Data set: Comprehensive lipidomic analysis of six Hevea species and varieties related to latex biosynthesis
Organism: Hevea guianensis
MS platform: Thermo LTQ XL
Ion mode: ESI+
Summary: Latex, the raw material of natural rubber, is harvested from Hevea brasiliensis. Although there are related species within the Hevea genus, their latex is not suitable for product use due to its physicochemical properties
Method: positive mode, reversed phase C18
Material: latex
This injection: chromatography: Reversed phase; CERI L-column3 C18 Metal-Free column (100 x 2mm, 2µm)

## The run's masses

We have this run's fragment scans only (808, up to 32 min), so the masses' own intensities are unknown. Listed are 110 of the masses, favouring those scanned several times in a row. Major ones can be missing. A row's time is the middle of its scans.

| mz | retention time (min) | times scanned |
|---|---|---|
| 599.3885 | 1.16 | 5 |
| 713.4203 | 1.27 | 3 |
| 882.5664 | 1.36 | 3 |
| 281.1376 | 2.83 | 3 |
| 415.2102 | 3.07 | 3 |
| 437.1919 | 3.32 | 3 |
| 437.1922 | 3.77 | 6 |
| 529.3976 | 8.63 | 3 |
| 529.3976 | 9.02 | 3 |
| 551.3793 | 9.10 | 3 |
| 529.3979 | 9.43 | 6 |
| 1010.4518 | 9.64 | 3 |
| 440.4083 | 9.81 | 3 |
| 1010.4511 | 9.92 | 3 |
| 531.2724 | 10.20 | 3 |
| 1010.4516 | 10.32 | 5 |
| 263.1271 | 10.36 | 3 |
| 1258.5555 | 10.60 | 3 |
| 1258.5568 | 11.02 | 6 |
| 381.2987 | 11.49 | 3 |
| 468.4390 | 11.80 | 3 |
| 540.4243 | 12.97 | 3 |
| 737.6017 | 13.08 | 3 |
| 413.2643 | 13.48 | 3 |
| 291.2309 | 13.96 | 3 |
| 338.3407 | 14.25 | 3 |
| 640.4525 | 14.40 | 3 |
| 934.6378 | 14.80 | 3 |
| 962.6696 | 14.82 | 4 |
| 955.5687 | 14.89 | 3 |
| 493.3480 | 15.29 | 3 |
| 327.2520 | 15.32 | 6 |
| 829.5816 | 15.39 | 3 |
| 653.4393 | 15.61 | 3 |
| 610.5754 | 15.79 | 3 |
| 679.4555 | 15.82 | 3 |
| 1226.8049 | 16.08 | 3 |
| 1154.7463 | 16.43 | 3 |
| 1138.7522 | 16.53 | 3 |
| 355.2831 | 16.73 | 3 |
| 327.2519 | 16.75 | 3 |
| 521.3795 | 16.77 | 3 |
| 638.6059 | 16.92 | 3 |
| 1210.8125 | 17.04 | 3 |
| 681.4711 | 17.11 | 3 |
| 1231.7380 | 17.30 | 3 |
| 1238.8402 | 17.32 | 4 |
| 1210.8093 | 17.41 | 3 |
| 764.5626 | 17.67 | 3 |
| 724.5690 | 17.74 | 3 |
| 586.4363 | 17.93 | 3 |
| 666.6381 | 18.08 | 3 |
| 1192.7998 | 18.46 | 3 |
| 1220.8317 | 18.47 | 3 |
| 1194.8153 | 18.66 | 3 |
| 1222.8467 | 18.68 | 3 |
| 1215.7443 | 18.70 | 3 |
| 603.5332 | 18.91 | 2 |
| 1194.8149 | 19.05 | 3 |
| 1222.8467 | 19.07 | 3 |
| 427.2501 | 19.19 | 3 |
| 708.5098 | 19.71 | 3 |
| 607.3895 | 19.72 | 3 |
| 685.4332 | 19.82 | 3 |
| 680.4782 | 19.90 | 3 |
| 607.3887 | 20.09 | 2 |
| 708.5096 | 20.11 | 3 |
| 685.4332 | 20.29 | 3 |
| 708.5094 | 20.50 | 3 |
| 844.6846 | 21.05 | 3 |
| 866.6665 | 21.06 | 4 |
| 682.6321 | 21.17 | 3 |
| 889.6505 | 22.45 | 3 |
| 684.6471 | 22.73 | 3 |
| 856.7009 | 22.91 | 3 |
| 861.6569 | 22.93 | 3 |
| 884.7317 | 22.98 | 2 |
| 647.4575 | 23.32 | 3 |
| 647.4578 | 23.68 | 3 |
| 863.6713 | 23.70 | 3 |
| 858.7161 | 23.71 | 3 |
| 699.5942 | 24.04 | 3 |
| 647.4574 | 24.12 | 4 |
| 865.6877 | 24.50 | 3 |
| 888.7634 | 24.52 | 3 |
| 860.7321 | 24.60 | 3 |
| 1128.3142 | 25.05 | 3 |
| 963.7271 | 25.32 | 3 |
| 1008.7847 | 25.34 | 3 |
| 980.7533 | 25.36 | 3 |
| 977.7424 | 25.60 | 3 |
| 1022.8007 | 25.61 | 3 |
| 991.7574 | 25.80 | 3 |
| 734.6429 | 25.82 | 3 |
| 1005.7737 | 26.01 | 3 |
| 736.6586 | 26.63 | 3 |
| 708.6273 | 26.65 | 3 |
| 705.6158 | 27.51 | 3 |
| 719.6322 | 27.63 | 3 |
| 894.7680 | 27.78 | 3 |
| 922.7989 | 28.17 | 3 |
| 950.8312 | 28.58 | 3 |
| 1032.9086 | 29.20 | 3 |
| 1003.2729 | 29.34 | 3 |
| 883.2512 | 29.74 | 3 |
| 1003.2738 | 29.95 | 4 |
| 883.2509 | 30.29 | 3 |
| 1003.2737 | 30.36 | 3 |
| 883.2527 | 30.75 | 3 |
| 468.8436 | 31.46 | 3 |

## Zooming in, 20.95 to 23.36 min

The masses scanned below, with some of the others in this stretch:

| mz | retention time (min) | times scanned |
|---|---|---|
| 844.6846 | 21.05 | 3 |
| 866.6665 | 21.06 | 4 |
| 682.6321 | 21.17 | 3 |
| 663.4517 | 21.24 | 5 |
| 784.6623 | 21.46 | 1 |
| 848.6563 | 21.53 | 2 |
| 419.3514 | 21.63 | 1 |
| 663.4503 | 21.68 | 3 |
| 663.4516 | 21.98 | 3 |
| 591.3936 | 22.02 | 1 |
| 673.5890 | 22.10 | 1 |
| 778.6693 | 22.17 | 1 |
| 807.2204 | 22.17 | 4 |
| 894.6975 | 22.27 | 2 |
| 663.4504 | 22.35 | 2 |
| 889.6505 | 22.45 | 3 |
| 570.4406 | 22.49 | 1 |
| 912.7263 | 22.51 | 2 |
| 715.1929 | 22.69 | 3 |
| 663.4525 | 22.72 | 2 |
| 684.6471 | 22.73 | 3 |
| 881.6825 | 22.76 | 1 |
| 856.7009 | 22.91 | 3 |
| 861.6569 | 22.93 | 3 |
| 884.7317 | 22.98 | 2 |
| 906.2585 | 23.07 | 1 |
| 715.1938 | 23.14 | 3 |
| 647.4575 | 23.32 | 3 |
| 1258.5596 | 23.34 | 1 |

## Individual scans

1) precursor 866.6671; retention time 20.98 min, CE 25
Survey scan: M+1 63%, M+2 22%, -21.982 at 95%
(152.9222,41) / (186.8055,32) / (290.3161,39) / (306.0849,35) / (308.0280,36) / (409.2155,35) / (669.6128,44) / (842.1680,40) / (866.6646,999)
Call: Ion formula probably C48H93NNaO10+. This ion alone may not settle the call.

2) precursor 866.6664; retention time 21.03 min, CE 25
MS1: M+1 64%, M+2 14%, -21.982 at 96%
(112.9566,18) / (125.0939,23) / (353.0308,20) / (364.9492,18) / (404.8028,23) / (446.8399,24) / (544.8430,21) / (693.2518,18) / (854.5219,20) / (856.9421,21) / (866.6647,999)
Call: Ion formula probably C48H93NNaO10+. This ion alone may not settle the call.

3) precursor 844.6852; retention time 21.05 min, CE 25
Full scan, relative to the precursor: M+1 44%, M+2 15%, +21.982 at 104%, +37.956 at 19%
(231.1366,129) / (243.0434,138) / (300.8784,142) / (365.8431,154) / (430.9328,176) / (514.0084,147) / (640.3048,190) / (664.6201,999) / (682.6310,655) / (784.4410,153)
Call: Likely formula C48H93NO10 ([M+H]+, ion C48H94NO10+). Class: Sphingolipids.
Assigned peaks:
- 682.6310: C42H84NO5+ (loss of C6H10O5)
- 664.6201: C42H82NO4+ (loss of C6H12O6)
- 231.1366: C15H19O2+

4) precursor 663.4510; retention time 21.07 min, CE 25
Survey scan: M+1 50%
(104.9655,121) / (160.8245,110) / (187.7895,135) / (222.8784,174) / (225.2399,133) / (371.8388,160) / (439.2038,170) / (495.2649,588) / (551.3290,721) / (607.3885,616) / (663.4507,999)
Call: Composition C42H64O4P+; not identified further. This scan alone may not settle the call.

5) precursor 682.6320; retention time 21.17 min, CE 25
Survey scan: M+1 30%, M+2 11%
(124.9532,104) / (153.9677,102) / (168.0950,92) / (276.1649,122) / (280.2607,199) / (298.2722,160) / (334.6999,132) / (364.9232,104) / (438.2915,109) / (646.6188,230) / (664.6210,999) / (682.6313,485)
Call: Likely formula C42H83NO5 ([M+H]+, ion C42H84NO5+). Class: Sphingolipids. This scan alone may not settle the call.
Assigned peaks:
- 682.6313: C42H84NO5+ precursor
- 664.6210: C42H82NO4+ (loss of H2O)
- 298.2722: C18H36NO2+

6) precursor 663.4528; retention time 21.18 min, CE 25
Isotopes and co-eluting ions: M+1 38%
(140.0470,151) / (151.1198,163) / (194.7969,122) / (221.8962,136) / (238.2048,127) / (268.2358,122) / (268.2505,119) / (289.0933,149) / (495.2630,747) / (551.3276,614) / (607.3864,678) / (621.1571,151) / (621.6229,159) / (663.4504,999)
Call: Composition C42H64O4P+; not identified further. This scan alone may not settle the call.

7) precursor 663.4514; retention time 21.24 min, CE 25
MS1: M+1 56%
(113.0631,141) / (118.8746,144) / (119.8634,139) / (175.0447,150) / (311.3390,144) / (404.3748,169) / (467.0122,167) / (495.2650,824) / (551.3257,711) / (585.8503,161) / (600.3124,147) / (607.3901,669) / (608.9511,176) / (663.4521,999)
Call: Composition C42H64O4P+; not identified further. This scan alone may not settle the call.

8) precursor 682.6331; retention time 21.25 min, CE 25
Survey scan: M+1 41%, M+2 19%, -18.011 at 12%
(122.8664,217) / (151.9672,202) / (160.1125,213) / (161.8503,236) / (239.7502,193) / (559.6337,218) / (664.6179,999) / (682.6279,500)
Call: Ion formula probably C42H84NO5+.

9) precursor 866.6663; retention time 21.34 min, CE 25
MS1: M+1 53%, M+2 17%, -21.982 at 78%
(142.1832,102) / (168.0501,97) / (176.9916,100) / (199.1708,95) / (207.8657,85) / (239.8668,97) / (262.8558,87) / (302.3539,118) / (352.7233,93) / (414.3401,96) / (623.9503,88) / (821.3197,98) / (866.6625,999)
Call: This mass peaks at the same time as that of scan 3, and together they fit one molecule, C48H93NO10, as [M+H]+ there and [M+Na]+ here. The ion is then C48H93NNaO10+.

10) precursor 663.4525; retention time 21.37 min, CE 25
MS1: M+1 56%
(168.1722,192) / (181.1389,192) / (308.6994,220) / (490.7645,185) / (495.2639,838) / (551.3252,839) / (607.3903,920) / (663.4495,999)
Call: Tentatively Tris(2,4-di-tert-butylphenyl)phosphate, CC(C)(C)c1ccc(OP(=O)(Oc2ccc(C(C)(C)C)cc2C(C)(C)C)Oc2ccc(C(C)(C)C)cc2C(C)(C)C)c(C(C)(C)C)c1 (C42H63O4P, [M+H]+).

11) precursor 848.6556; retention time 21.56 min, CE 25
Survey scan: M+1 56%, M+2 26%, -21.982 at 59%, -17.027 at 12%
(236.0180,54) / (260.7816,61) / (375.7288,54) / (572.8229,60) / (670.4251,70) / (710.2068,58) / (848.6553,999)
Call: Ion formula probably C48H91NNaO9+. This ion alone may not settle the call.

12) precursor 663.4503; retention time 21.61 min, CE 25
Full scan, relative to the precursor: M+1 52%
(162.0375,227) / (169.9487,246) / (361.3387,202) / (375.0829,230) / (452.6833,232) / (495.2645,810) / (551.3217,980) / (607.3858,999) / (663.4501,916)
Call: Composition C42H64O4P+; not identified further. This scan alone may not settle the call.

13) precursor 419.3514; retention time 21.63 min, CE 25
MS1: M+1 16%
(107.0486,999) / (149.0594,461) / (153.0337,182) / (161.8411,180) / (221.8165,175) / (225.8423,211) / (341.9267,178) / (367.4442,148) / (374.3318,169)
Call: Ion formula probably C27H47O3+.
Assigned peaks:
- 149.0594: C9H9O2+
- 107.0486: C7H7O+
Structure candidates for C27H46O3 [M+H]+, most likely first:
- 20% octadecyl 3-(4-hydroxyphenyl)propanoate, CCCCCCCCCCCCCCCCCCOC(=O)CCc1ccc(O)cc1
- 6% 3-(4-octadecoxyphenyl)propanoic acid, CCCCCCCCCCCCCCCCCCOc1ccc(CCC(=O)O)cc1
- 6% 21-(4-hydroxyphenyl)henicosanoic acid, O=C(O)CCCCCCCCCCCCCCCCCCCCc1ccc(O)cc1
- 4% 3-(4-hydroxyphenyl)propyl octadecanoate, CCCCCCCCCCCCCCCCCC(=O)OCCCc1ccc(O)cc1
- 64% none of these

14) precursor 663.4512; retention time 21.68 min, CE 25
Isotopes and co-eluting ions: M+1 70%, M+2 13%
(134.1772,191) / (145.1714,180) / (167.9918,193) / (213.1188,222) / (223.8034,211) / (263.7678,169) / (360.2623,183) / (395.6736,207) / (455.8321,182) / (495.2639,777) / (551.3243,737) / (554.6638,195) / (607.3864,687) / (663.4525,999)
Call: Composition C42H64O4P+; not identified further. This scan alone may not settle the call.
Assigned peaks:
- 663.4525: C42H64O4P+ precursor
- 607.3864: C38H56O4P+ (loss of C4H8)
- 551.3243: C34H48O4P+ (loss of C8H16)
- 495.2639: C30H40O4P+ (loss of C12H24)
Structure candidates for C42H63O4P [M+H]+, most likely first:
- 32% Tris(2,4-di-tert-butylphenyl)phosphate, CC(C)(C)c1ccc(OP(=O)(Oc2ccc(C(C)(C)C)cc2C(C)(C)C)Oc2ccc(C(C)(C)C)cc2C(C)(C)C)c(C(C)(C)C)c1
- 68% none of these

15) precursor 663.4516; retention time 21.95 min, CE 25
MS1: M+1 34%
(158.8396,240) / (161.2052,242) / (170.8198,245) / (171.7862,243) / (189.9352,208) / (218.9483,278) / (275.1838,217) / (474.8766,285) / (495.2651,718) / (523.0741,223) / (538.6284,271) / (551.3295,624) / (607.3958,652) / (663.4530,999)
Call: Ion formula probably C42H64O4P+.

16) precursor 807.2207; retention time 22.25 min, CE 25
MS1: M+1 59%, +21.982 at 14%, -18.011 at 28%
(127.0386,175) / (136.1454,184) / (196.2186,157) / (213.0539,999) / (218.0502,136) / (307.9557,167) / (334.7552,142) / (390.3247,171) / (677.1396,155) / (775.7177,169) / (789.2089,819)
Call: Mass differences fit H2O to 789.2089.

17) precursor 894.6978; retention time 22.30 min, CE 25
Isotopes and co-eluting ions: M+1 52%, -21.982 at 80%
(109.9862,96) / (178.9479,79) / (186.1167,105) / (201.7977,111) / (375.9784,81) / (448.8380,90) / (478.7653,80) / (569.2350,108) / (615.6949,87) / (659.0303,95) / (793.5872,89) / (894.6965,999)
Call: Ion formula probably C50H97NNaO10+. This ion alone may not settle the call.

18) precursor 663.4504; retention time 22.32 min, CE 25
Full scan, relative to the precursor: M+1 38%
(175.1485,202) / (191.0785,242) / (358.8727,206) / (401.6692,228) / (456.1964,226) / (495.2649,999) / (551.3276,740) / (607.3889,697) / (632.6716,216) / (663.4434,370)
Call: Composition C42H64O4P+; not identified further. This scan alone may not settle the call.

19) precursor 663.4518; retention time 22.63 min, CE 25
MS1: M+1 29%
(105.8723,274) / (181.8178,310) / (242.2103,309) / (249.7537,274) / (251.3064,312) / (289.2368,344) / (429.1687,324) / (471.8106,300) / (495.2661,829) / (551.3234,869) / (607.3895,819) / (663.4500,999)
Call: Composition C42H64O4P+; not identified further.

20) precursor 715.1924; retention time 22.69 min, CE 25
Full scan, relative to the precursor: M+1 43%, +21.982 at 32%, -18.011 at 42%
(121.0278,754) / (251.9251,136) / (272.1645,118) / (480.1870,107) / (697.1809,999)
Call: Best formula C29H33ClF2N6O11 as [M+H]+; not identified further.
Assigned peaks:
- 697.1809: C29H32ClF2N6O10+ (loss of H2O)

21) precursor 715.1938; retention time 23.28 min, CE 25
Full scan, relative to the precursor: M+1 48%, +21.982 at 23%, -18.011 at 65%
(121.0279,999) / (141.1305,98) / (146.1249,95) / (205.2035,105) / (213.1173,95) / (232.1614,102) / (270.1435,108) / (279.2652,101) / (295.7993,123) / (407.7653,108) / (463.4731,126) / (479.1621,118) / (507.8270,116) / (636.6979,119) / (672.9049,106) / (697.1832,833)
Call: Unassigned.

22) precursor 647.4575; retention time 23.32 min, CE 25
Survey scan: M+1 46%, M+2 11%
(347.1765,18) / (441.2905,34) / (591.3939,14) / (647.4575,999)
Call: Likely formula C42H63O3P ([M+H]+, ion C42H64O3P+). Class: Benzene and substituted derivatives.
Assigned peaks:
- 647.4575: C42H64O3P+ precursor
- 591.3939: C38H56O3P+ (loss of C4H8)
Structure candidates for C42H63O3P [M+H]+, most likely first:
- 22% Irgafos 168, CC(C)(C)c1ccc(OP(Oc2ccc(C(C)(C)C)cc2C(C)(C)C)Oc2ccc(C(C)(C)C)cc2C(C)(C)C)c(C(C)(C)C)c1
- 3% tris(3,5-ditert-butylphenyl) phosphite, CC(C)(C)c1cc(OP(Oc2cc(C(C)(C)C)cc(C(C)(C)C)c2)Oc2cc(C(C)(C)C)cc(C(C)(C)C)c2)cc(C(C)(C)C)c1
- 75% none of these

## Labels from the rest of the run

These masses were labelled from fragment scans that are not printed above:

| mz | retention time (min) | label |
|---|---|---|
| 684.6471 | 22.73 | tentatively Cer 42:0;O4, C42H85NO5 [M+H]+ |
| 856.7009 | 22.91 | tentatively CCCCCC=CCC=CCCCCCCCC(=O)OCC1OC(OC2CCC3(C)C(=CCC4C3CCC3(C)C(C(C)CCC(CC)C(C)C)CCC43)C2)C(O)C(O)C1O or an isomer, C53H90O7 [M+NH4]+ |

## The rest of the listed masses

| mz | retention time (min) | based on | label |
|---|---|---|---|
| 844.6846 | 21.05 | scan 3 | probably C48H93NO10 [M+H]+ |
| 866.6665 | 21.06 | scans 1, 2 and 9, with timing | probably [M+Na]+ of the molecule that gives 844.6846 (C48H93NO10) |
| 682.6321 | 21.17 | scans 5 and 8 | probably C42H83NO5 [M+H]+ |
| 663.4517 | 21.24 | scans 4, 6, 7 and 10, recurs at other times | tentatively Tris(2,4-di-tert-butylphenyl)phosphate, C42H63O4P [M+H]+, usually a lab contaminant (perhaps background, or a peak's tail) |
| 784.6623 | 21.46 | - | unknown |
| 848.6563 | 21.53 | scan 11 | tentatively C48H91NNaO9+ |
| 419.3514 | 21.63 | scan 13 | tentatively C27H47O3+ |
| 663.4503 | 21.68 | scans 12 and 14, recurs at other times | probably C42H64O4P+ (perhaps background, or a peak's tail) |
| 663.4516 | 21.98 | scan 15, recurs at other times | tentatively C42H64O4P+ (perhaps background, or a peak's tail) |
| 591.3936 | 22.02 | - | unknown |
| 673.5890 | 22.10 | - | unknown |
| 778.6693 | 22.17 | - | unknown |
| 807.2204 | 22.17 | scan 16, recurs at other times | unknown (perhaps background, or a peak's tail) |
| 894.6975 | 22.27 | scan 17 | tentatively C50H97NNaO10+ |
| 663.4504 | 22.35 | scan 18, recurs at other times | probably C42H64O4P+ (perhaps background, or a peak's tail) |
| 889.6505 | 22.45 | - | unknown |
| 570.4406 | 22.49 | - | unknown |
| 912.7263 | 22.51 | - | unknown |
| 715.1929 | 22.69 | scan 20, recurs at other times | probably C29H33ClF2N6O11 [M+H]+ (perhaps background, or a peak's tail) |
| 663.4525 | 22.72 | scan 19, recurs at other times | probably C42H64O4P+ (perhaps background, or a peak's tail) |
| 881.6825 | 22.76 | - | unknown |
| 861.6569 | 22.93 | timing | probably [M+Na]+ of the molecule that gives 856.7009 (C53H90O7) |
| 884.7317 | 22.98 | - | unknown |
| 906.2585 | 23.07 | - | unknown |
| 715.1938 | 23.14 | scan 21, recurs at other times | unknown (perhaps background, or a peak's tail) |
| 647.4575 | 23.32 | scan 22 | probably C42H63O3P [M+H]+ |
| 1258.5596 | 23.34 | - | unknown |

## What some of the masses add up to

- At 21.05 min, 2 masses probably come from one molecule, C48H93NO10: 844.6846 [M+H]+ and 866.6665 [M+Na]+.
- At 22.91 min, 2 masses probably come from one molecule, tentatively CCCCCC=CCC=CCCCCCCCC(=O)OCC1OC(OC2CCC3(C)C(=CCC4C3CCC3(C)C(C(C)CCC(CC)C(C)C)CCC43)C2)C(O)C(O)C1O or an isomer (C53H90O7): 856.7009 [M+NH4]+ and 861.6569 [M+Na]+.